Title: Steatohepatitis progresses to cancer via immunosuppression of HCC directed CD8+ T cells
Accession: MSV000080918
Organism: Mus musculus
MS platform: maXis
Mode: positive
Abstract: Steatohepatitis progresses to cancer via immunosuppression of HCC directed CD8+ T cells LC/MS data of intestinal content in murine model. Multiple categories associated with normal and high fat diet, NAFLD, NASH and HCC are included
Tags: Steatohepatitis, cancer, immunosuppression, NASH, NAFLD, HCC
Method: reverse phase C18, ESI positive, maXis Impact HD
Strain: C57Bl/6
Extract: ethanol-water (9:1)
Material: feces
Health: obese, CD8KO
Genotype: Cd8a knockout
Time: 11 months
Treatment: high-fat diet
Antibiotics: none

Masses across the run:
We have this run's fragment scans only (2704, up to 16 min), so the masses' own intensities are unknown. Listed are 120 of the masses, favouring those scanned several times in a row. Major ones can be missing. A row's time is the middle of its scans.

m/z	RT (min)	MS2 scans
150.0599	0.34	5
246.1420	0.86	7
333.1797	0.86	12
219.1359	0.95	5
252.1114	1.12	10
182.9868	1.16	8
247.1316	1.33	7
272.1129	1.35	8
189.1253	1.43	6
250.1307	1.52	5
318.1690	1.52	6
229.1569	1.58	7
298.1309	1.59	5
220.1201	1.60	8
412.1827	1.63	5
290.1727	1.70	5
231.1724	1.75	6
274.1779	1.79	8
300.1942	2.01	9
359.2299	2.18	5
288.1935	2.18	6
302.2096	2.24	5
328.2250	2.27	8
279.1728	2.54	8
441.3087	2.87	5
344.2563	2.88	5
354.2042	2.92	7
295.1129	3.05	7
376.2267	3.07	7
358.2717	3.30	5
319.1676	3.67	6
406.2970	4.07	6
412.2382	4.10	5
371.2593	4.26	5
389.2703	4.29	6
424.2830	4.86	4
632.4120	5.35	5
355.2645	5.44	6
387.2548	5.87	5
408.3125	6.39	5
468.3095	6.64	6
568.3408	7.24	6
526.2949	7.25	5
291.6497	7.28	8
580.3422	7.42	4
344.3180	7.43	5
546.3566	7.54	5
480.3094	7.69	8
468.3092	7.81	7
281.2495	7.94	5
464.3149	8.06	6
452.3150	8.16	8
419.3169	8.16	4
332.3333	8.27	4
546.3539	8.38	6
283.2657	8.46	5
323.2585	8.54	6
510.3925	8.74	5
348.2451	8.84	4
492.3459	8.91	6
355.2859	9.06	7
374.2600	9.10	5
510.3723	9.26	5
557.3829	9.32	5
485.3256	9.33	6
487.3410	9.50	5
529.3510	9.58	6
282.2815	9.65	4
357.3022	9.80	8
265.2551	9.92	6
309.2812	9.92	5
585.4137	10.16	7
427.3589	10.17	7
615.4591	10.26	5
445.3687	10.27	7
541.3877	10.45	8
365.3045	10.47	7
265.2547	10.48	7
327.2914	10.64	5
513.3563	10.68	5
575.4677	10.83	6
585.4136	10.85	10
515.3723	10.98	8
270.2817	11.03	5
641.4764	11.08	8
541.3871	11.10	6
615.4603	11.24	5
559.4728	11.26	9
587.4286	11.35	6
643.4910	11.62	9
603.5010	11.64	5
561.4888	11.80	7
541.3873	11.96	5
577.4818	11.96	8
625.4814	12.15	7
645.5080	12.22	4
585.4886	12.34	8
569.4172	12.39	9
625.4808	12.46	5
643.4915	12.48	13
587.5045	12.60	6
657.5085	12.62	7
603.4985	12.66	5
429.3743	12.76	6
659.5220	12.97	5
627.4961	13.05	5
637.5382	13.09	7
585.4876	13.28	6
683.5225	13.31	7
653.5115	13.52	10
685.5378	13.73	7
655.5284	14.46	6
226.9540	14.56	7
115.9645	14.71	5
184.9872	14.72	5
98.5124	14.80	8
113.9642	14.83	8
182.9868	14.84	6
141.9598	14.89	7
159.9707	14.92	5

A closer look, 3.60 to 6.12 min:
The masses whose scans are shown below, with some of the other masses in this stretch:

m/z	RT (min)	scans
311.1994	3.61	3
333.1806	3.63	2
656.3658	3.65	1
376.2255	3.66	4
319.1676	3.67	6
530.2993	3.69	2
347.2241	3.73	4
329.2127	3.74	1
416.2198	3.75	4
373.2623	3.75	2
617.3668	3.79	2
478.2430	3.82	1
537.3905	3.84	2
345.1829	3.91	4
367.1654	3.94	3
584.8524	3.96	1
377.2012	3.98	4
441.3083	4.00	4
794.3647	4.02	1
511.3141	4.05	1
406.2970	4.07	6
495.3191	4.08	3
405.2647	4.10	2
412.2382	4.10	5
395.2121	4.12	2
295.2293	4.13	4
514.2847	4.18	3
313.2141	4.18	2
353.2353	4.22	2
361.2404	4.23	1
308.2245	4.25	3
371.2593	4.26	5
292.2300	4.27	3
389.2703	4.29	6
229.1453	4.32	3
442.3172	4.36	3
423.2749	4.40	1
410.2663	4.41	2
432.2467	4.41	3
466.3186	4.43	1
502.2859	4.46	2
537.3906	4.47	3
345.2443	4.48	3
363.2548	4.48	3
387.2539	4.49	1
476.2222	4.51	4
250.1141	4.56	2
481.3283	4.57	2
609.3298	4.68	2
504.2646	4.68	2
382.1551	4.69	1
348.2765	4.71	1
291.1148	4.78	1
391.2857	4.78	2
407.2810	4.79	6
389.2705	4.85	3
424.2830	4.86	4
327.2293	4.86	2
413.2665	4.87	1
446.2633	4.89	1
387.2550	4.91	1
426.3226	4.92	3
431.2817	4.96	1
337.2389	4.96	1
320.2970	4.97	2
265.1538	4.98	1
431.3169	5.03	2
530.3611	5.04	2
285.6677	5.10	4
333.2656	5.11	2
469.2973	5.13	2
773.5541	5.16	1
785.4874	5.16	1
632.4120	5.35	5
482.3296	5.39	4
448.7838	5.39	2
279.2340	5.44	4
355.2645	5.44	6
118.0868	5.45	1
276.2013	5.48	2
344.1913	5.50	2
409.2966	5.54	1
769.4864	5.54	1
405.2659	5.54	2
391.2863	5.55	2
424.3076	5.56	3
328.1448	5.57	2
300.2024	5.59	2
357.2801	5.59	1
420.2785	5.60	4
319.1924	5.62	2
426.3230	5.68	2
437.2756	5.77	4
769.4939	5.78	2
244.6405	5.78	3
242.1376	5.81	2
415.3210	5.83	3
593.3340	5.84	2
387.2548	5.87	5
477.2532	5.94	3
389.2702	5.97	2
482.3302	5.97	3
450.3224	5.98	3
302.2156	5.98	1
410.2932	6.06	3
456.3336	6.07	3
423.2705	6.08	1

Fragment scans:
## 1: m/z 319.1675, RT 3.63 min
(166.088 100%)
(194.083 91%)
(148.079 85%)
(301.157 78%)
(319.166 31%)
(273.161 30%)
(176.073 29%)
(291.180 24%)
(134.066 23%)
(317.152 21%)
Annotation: Best ion formula, uncertain: C17H23N2O4+. Estimated probability 0.59.
Structure candidates for C17H22N2O4 [M+H]+, most likely first:
CCc1c(Cc2[nH]c(C(=O)O)c(C)c2CC)[nH]c(C(=O)O)c1C: 15%
something else: 85%
Peaks:
319.166: C17H23N2O4+ (precursor)
301.157: C17H21N2O3+ (loss of H2O)
273.161: C16H21N2O2+ (loss of CH2O2)
194.083: C10H12NO3+
166.088: C9H12NO2+

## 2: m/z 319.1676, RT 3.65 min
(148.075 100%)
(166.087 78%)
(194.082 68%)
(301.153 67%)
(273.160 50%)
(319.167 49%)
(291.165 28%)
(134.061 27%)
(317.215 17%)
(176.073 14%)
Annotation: Best ion formula, uncertain: C17H23N2O4+. Estimated probability 0.59.
Peaks:
319.167: C17H23N2O4+ (precursor)
273.160: C16H21N2O2+ (loss of CH2O2)
194.082: C10H12NO3+
176.073: C10H10NO2+
166.087: C9H12NO2+
148.075: C9H10NO+
134.061: C8H8NO+

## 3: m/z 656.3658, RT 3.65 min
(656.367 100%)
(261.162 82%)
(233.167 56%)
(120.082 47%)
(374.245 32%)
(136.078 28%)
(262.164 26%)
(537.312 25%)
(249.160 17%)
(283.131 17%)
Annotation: Likely formula C34H49N5O8 ([M+H]+, ion C34H50N5O8+). Estimated probability 0.96.
Structure candidates for C34H49N5O8 [M+H]+, most likely first:
CC(C)CC(NC(=O)C(N)Cc1ccccc1)C(=O)NC(CC(C)C)C(=O)NC(Cc1ccc(O)cc1)C(=O)NC(C(=O)O)C(C)O (in silico): 11%
something else: 89%
Peaks:
656.367: C34H50N5O8+ (precursor)
537.312: C30H41N4O5+
374.245: C21H32N3O3+
283.131: C13H19N2O5+
261.162: C15H21N2O2+
249.160: C14H21N2O2+
233.167: C14H21N2O+
136.078: C8H10NO+
120.082: C8H10N+

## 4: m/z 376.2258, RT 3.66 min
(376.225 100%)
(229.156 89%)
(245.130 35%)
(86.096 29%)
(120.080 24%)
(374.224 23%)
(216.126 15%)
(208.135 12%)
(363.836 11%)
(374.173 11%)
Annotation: Best ion formula, uncertain: C20H30N3O4+. Estimated probability 0.58.
Structure candidates for C20H29N3O4 [M+H]+, most likely first:
Phe-Pro-Ile, CCC(C)C(NC(=O)C1CCCN1C(=O)C(N)Cc1ccccc1)C(=O)O: 38%
CC(C)C(NC(=O)C1CCN(C(=O)C(N)Cc2ccccc2)CC1)C(=O)O: 6%
something else: 56%
Peaks:
376.225: C20H30N3O4+ (precursor)
245.130: C14H17N2O2+
229.156: C11H21N2O3+
208.135: C12H18NO2+
86.096: C5H12N+

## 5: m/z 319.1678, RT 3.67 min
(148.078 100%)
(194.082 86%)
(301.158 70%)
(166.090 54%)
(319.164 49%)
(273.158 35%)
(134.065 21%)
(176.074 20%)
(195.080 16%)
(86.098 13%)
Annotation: Composition C17H23N2O4+; not identified further. This scan alone may not settle the call.

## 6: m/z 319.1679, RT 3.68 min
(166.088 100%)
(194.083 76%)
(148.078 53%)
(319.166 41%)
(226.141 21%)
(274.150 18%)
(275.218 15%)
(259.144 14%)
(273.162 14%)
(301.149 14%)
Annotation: Likely formula C17H22N2O4 ([M+H]+, ion C17H23N2O4+). This scan alone may not settle the call. Estimated probability 0.76.
Structure candidates for C17H22N2O4 [M+H]+, most likely first:
CCc1c(Cc2[nH]c(C(=O)O)c(C)c2CC)[nH]c(C(=O)O)c1C: 15%
something else: 85%
Peaks:
319.166: C17H23N2O4+ (precursor)
273.162: C16H21N2O2+ (loss of CH2O2)
259.144: C15H19N2O2+ (loss of C2H4O2)
194.083: C10H12NO3+
166.088: C9H12NO2+
148.078: C9H10NO+

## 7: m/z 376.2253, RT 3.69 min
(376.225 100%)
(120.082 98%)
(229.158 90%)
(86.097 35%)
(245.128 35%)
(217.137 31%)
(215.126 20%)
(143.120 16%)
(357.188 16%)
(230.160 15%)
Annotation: Best ion formula, uncertain: C20H30N3O4+. Estimated probability 0.58.
Structure candidates for C20H29N3O4 [M+H]+, most likely first:
Phe-Pro-Ile, CCC(C)C(NC(=O)C1CCCN1C(=O)C(N)Cc1ccccc1)C(=O)O: 31%
CC(C)C(NC(=O)C1CCN(C(=O)C(N)Cc2ccccc2)CC1)C(=O)O: 6%
something else: 63%
Peaks:
376.225: C20H30N3O4+ (precursor)
245.128: C14H17N2O2+
229.158: C11H21N2O3+
120.082: C8H10N+
86.097: C5H12N+

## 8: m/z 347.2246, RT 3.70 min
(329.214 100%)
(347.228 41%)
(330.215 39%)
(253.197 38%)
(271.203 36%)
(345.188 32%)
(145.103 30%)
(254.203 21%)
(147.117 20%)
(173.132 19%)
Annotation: Best ion formula, uncertain: C21H31O4+.

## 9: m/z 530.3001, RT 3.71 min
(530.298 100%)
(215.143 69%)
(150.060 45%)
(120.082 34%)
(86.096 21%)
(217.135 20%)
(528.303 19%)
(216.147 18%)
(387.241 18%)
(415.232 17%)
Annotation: Best ion formula, uncertain: C27H40N5O6+. This scan alone may not settle the call. Estimated probability 0.69.
Peaks:
530.298: C27H40N5O6+ (precursor)
387.241: C21H31N4O3+
217.135: C13H17N2O+
120.082: C8H10N+
86.096: C5H12N+

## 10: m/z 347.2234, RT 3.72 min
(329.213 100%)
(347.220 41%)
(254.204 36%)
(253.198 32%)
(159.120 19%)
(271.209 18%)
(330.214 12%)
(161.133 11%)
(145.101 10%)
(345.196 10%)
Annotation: Composition C21H31O4+; not identified further. Estimated probability 1.00. Likely class: Steroids and steroid derivatives.
Peaks:
347.220: C21H31O4+ (precursor)
329.213: C21H29O3+ (loss of H2O)
271.209: C19H27O+ (loss of C2H4O3)
253.198: C19H25+ (loss of C2H6O4)
161.133: C12H17+
145.101: C11H13+

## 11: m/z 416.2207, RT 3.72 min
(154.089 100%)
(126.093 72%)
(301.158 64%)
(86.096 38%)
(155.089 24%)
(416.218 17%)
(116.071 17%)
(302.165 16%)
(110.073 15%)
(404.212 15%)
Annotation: Likely formula C22H29N3O5 ([M+H]+, ion C22H30N3O5+). This scan alone may not settle the call. Estimated probability 0.88.
Peaks:
416.218: C22H30N3O5+ (precursor)
302.165: C20H20N3+
301.158: C17H21N2O3+
126.093: C7H12NO+
116.071: C5H10NO2+
86.096: C5H12N+

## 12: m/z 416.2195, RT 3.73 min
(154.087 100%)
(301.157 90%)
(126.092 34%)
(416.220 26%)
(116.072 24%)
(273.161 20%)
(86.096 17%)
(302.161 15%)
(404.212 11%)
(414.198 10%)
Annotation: Best ion formula, uncertain: C22H30N3O5+. This scan alone may not settle the call. Estimated probability 0.69.
Peaks:
416.220: C22H30N3O5+ (precursor)
301.157: C17H21N2O3+
273.161: C16H21N2O2+
154.087: C8H12NO2+
126.092: C7H12NO+
116.072: C5H10NO2+
86.096: C5H12N+

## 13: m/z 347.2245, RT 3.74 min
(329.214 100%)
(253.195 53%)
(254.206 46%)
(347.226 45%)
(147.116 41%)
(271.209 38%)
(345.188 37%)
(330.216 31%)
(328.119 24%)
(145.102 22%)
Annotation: Best ion formula, uncertain: C21H31O4+. Estimated probability 0.86.
Structure candidates, most likely first:
Tetrahydrocortisone, CC12CCC(O)CC1CCC1C2C(=O)CC2(C)C1CCC2(O)C(=O)CO as [M+H-H2O]+: 7%
CC(=O)C12OC1CC1C3CCC4CC(O)CCC4(C)C3CC(=O)C12C as [M+H]+: 6%
something else: 87%
Peaks:
347.226: C21H31O4+ (precursor)
329.214: C21H29O3+ (loss of H2O)
271.209: C19H27O+ (loss of C2H4O3)
253.195: C19H25+ (loss of C2H6O4)
145.102: C11H13+

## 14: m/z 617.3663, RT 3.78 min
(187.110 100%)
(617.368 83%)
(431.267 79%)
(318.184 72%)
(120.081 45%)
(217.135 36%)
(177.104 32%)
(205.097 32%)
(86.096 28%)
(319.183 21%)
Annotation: Likely formula C31H48N6O7 ([M+H]+, ion C31H49N6O7+). Estimated probability 0.94.
Peaks:
617.368: C31H49N6O7+ (precursor)
319.183: C21H23N2O+
217.135: C13H17N2O+
205.097: C11H13N2O2+
187.110: C8H15N2O3+
177.104: C10H13N2O+
120.081: C8H10N+
86.096: C5H12N+

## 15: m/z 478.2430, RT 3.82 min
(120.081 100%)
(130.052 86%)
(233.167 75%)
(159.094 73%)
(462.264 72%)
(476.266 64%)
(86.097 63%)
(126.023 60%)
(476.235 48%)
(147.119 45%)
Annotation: Low-mass fragments fit 147.119 C11H15+, 86.097 C5H12N+. Commonly read as 86.097 (leucine or isoleucine immonium), though other structures fit.

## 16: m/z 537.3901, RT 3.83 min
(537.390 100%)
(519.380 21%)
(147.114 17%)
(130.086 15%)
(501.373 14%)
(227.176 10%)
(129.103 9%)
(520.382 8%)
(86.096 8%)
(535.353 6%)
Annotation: Composition C30H53N2O6+; not identified further. Estimated probability 0.99. Likely class: Steroids and steroid derivatives.
Peaks:
537.390: C30H53N2O6+ (precursor)
519.380: C30H51N2O5+ (loss of H2O)
501.373: C30H49N2O4+ (loss of 2 H2O)
227.176: C12H23N2O2+
147.114: C6H15N2O2+
130.086: C6H12NO2+
129.103: C6H13N2O+
86.096: C5H12N+

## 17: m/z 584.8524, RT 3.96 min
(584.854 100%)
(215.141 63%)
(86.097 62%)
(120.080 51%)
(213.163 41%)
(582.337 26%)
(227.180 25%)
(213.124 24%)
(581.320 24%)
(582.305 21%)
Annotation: Low-mass fragments fit 86.097 C5H12N+. Commonly read as 86.097 (leucine or isoleucine immonium), though other structures fit.

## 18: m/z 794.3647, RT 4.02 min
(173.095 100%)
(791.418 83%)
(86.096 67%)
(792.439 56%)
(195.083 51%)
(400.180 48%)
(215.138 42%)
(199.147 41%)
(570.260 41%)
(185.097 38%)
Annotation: Low-mass fragments fit 86.096 C5H12N+. Commonly read as 86.096 (leucine or isoleucine immonium), though other structures fit.

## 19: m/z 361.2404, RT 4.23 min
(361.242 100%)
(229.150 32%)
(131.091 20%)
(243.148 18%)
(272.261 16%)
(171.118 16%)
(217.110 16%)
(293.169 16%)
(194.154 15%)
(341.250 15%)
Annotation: Best ion formula, uncertain: C22H33O4+. This scan alone may not settle the call. Some main peaks are unassigned, so the spectrum may be mixed.

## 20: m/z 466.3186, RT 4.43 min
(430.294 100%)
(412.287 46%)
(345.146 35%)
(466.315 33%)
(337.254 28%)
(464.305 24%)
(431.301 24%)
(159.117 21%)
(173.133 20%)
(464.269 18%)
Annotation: Composition C26H44NO6+; not identified further. Estimated probability 0.99. Likely class: Steroids and steroid derivatives.
Peaks:
466.315: C26H44NO6+ (precursor)
430.294: C26H40NO4+ (loss of 2 H2O)
412.287: C26H38NO3+ (loss of 3 H2O)
337.254: C24H33O+
173.133: C13H17+
159.117: C12H15+

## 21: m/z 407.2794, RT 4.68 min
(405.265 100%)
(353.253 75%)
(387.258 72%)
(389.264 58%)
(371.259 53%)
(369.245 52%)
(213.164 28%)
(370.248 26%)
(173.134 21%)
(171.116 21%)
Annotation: Composition C24H39O5+; not identified further.

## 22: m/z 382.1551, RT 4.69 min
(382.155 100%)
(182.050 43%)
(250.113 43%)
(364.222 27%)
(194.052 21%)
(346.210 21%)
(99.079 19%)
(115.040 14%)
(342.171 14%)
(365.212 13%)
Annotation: Likely formula C16H23N5O4S ([M+H]+, ion C16H24N5O4S+). Estimated probability 0.75.
Structure candidates for C16H23N5O4S [M+H]+, most likely first:
CSc1nc(NCC=C(C)C)c2ncn(C3OC(CO)C(O)C3O)c2n1: 43%
C=C(C)CCNc1nc(SC)nc2c1ncn2C1OC(CO)C(O)C1O: 7%
CSc1nc2c(NCC=C(C)C)ncnc2n1C1OC(CO)C(O)C1O: 5%
something else: 45%
Peaks:
382.155: C16H24N5O4S+ (precursor)
250.113: C11H16N5S+
115.040: C5H7O3+

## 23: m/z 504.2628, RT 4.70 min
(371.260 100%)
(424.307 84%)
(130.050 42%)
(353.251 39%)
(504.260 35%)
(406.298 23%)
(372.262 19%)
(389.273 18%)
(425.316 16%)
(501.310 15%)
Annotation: Best ion formula, uncertain: C24H42NO8S+. Estimated probability 0.79.
Peaks:
504.260: C24H42NO8S+ (precursor)
424.307: C24H42NO5+ (loss of SO3)
406.298: C24H40NO4+ (loss of H2O4S)
389.273: C21H41O4S+
371.260: C21H39O3S+
353.251: C21H37O2S+

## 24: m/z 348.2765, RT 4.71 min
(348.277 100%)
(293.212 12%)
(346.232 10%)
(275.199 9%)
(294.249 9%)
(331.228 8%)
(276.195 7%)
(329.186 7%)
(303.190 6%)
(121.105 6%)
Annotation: Best ion formula, uncertain: C18H38NO5+. This scan alone may not settle the call.

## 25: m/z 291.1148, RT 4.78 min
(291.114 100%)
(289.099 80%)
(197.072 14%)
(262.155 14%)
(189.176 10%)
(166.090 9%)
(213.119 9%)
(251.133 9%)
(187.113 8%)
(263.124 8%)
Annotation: Best ion formula, uncertain: C18H15N2O2+. This scan alone may not settle the call.

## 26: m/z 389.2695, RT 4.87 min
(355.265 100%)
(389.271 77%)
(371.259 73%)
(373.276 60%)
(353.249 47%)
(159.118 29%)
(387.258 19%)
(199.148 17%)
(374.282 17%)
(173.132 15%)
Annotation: Composition C24H37O4+; not identified further. Possibly formed in the source.

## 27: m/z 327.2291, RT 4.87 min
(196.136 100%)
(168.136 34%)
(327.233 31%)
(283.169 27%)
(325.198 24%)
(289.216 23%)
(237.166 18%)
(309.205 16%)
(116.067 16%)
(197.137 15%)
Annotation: Best ion formula, uncertain: C17H31N2O4+.

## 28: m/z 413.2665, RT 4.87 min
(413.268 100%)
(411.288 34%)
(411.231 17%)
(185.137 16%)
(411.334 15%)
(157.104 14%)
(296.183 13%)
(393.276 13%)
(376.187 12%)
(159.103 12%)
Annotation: Best ion formula, uncertain: C24H38NaO4+. This scan alone may not settle the call.

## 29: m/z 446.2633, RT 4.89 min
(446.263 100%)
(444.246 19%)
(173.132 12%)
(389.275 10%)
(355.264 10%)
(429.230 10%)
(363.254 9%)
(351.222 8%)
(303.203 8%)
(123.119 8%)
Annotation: Best ion formula, uncertain: C22H37N3NaO5+. Another ion of the same compound would help confirm this.

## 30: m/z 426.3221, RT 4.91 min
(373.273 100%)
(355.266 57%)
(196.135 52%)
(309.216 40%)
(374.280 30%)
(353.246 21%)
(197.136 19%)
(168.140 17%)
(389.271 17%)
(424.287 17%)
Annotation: Composition C24H44NO5+; not identified further. Estimated probability 0.99. Likely class: Steroids and steroid derivatives.
Peaks:
373.273: C24H37O3+ (loss of 2 H2O + NH3)
355.266: C24H35O2+
196.135: C11H18NO2+
168.140: C10H18NO+

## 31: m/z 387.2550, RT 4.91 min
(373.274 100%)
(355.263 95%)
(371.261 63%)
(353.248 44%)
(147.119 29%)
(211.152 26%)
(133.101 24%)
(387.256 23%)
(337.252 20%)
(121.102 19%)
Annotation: Best ion formula, uncertain: C24H35O4+. This scan alone may not settle the call.

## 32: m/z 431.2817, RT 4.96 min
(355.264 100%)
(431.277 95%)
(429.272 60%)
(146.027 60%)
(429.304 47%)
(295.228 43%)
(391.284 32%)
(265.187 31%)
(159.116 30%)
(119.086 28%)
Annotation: Best ion formula, uncertain: C24H40NaO5+. This scan alone may not settle the call.

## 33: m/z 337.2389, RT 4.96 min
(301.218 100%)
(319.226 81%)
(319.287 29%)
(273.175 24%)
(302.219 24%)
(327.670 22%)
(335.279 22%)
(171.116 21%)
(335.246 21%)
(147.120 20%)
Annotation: Composition C20H33O4+; not identified further.

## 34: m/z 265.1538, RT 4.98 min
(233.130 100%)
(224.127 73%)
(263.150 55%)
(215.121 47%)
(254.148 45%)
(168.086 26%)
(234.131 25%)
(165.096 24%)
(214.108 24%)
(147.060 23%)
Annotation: Losses from the precursor: CH4O to 233.130.

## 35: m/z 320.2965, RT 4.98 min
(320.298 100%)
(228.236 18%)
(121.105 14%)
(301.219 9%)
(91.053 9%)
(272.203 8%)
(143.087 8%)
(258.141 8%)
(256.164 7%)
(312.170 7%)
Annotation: Composition C21H38NO+; not identified further. This scan alone may not settle the call.

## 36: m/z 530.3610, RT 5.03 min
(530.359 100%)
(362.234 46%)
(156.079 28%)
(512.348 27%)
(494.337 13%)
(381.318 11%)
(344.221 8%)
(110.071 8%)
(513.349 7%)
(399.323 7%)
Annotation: Tentatively His-CDCA, CC(CCC(=O)NC(Cc1cnc[nH]1)C(=O)O)C1CCC2C3C(O)CC4CC(O)CCC4(C)C3CCC12C or a related isomer (C30H47N3O5, [M+H]+). Estimated probability 0.66.
Structure candidates for C30H47N3O5 [M+H]+, most likely first:
His-CDCA, CC(CCC(=O)NC(Cc1cnc[nH]1)C(=O)O)C1CCC2C3C(O)CC4CC(O)CCC4(C)C3CCC12C: 22%
CC(CCC(=O)O)C1CCC2C3C(O)CC4CC(NC(Cc5cnc[nH]5)C(=O)O)CCC4(C)C3CCC12C: 12%
His-DCA, CC(CCC(=O)NC(Cc1cnc[nH]1)C(=O)O)C1CCC2C3CCC4CC(O)CCC4(C)C3CC(O)C12C: 4%
something else: 62%
Peaks:
530.359: C30H48N3O5+ (precursor)
512.348: C30H46N3O4+ (loss of H2O)
494.337: C30H44N3O3+ (loss of 2 H2O)
399.323: C22H43N2O4+
381.318: C27H41O+
362.234: C21H32NO4+
344.221: C16H30N3O5+
156.079: C6H10N3O2+
110.071: C5H8N3+

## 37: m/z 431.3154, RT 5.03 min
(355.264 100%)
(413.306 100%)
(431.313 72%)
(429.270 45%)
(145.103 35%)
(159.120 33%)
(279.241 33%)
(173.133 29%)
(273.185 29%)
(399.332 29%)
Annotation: Losses from the precursor: H2O to 413.306. Low-mass fragments fit 173.133 C13H17+.

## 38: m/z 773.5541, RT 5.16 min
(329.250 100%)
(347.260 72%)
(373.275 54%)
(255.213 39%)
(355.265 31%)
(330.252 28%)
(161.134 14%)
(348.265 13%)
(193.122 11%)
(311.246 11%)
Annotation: Low-mass fragments fit 161.134 C12H17+.

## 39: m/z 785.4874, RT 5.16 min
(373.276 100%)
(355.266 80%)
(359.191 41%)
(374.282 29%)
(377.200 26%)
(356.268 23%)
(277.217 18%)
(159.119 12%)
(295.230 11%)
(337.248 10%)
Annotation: Unassigned.

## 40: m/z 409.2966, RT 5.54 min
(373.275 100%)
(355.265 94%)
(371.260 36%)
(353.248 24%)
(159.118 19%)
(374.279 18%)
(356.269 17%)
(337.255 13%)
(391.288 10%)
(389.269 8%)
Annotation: Tentative: Muricholic acid (C24H40O5, [M+H]+), CC(CCC(=O)O)C1CCC2C3C(O)C(O)C4CC(O)CCC4(C)C3CCC12C, or a close isomer. The isomer cholic acid (CC(CCC(=O)O)C1CCC2C3C(O)CC4CC(O)CCC4(C)C3CC(O)C12C) fits about as well.
Peaks:
391.288: C24H39O4+ (loss of H2O)
373.275: C24H37O3+ (loss of 2 H2O)
355.265: C24H35O2+ (loss of 3 H2O)
337.255: C24H33O+
159.118: C12H15+

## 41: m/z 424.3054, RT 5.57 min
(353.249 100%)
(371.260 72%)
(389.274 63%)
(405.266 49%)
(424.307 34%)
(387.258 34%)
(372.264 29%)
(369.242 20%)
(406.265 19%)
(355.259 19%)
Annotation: Composition C24H42NO5+; not identified further. Estimated probability 0.99.
Structure candidates for C24H38O5 [M+NH4]+, most likely first:
3-alpha-7-beta-12-keto, CC(CCC(=O)O)C1CCC2C3C(O)CC4CC(O)CCC4(C)C3CC(=O)C12C: 26%
7-Ketodeoxycholic acid, CC(CCC(=O)O)C1CCC2C3C(=O)CC4CC(O)CCC4(C)C3CC(O)C12C: 17%
something else: 57%
Peaks:
424.307: C24H42NO5+ (precursor)
389.274: C24H37O4+ (loss of H2O + NH3)
371.260: C24H35O3+ (loss of 2 H2O + NH3)
353.249: C24H33O2+

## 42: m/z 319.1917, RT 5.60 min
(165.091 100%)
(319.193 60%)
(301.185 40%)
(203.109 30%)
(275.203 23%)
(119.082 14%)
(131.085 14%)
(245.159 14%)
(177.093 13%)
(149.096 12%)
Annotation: Composition C19H27O4+; not identified further. Estimated probability 0.97.
Peaks:
319.193: C19H27O4+ (precursor)
275.203: C18H27O2+ (loss of CO2)
203.109: C13H15O2+
177.093: C11H13O2+
165.091: C10H13O2+
149.096: C10H13O+
131.085: C10H11+

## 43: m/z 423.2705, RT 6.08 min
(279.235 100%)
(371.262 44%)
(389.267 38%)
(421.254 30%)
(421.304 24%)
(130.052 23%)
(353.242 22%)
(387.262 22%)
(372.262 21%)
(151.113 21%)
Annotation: No annotation.

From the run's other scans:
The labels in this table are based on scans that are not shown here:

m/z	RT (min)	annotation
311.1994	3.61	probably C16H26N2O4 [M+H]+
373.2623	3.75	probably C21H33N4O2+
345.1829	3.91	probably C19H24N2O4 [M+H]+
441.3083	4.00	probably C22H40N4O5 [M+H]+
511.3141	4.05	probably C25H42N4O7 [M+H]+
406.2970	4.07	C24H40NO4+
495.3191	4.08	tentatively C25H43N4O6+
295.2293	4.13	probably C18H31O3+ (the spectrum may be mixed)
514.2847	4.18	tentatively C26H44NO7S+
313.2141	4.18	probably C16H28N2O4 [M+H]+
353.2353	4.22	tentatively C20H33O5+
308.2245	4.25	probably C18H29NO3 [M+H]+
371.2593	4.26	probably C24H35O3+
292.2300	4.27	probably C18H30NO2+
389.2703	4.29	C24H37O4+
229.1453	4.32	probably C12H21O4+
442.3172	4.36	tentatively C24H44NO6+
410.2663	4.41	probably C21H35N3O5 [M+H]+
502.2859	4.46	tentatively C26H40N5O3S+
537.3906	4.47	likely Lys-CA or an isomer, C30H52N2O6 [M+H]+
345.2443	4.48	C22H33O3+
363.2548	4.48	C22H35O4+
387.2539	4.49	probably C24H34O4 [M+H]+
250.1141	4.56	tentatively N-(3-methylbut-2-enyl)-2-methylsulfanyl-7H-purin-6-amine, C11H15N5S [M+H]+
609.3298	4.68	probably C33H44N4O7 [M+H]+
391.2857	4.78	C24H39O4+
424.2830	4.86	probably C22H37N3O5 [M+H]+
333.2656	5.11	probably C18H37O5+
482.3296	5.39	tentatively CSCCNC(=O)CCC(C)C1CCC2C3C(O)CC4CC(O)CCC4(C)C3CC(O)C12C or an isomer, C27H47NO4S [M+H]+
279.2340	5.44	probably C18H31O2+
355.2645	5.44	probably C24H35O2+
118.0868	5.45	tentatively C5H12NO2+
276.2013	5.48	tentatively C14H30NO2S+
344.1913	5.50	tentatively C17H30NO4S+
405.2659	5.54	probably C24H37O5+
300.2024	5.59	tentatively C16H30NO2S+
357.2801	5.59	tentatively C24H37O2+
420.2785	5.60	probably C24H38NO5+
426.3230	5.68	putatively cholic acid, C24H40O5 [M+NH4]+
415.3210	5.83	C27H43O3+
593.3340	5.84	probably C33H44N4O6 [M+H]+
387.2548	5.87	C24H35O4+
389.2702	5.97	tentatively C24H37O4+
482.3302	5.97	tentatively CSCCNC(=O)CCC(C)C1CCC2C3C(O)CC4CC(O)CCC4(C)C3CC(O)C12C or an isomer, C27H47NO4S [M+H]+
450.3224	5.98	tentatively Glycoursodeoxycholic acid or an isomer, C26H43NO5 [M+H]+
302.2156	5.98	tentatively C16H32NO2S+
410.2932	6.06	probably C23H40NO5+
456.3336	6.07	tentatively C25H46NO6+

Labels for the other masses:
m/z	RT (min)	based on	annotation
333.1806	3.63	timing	probably [M+Na]+ of the molecule that gives 311.1994 (C16H26N2O4)
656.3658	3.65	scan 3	probably C34H49N5O8 [M+H]+
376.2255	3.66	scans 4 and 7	tentatively C20H30N3O4+
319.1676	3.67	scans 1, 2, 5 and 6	probably C17H22N2O4 [M+H]+
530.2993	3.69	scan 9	tentatively C27H40N5O6+
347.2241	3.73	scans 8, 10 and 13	tentatively C21H31O4+
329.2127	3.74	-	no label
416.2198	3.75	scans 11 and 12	probably C22H29N3O5 [M+H]+
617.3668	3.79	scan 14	probably C31H48N6O7 [M+H]+
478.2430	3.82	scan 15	no label
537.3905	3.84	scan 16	C30H53N2O6+
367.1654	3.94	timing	probably [M+Na]+ of the molecule that gives 345.1829 (C19H24N2O4)
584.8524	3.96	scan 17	no label
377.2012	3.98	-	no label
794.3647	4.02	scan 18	no label
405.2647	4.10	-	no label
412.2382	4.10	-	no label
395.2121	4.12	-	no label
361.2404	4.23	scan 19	tentatively C22H33O4+ (the spectrum may be mixed)
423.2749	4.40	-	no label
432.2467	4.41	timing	probably [M+Na]+ of the molecule that gives 410.2663 (C21H35N3O5)
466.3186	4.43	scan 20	C26H44NO6+
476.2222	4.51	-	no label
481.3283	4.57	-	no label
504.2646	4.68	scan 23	tentatively C24H42NO8S+
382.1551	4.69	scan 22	probably C16H23N5O4S [M+H]+
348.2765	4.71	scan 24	tentatively C18H38NO5+
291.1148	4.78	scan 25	tentatively C18H15N2O2+
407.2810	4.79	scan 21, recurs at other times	probably C24H39O5+ (perhaps background, or a peak's tail)
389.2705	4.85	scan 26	probably C24H37O4+
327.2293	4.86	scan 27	tentatively C17H31N2O4+
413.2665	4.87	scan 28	tentatively C24H38NaO4+
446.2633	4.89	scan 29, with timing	probably [M+Na]+ of the molecule that gives 424.2830 (C22H37N3O5)
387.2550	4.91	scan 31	tentatively C24H35O4+
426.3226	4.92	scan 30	C24H44NO5+
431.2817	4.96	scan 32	tentatively C24H40NaO5+
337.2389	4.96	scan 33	probably C20H33O4+
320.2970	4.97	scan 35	probably C21H38NO+
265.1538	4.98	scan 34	no label
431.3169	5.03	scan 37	no label
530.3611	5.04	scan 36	tentatively His-CDCA or an isomer, C30H47N3O5 [M+H]+
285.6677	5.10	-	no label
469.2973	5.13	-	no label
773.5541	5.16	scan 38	no label
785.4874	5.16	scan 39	no label
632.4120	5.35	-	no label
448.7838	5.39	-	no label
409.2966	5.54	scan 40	tentatively Muricholic acid or an isomer, C24H40O5 [M+H]+
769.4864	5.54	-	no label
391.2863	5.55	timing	probably [M+H-H2O]+ of the molecule that gives 409.2966 (tentatively Muricholic acid or an isomer)
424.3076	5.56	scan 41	C24H42NO5+
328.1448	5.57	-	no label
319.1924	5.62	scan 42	C19H27O4+
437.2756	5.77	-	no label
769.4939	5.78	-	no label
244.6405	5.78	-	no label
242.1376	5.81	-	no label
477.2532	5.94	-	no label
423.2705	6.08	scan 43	no label

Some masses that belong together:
- At 3.61 min, 2 masses probably come from one molecule, C16H26N2O4: 311.1994 [M+H]+ and 333.1806 [M+Na]+.
- At 3.91 min, 2 masses probably come from one molecule, C19H24N2O4: 345.1829 [M+H]+ and 367.1654 [M+Na]+.
- At 4.41 min, 2 masses probably come from one molecule, C21H35N3O5: 410.2663 [M+H]+ and 432.2467 [M+Na]+.
- At 4.86 min, 2 masses probably come from one molecule, C22H37N3O5: 424.2830 [M+H]+ and 446.2633 [M+Na]+.
- At 5.54 min, 2 masses probably come from one molecule, tentatively Muricholic acid or an isomer (C24H40O5): 409.2966 [M+H]+ and 391.2863 [M+H-H2O]+.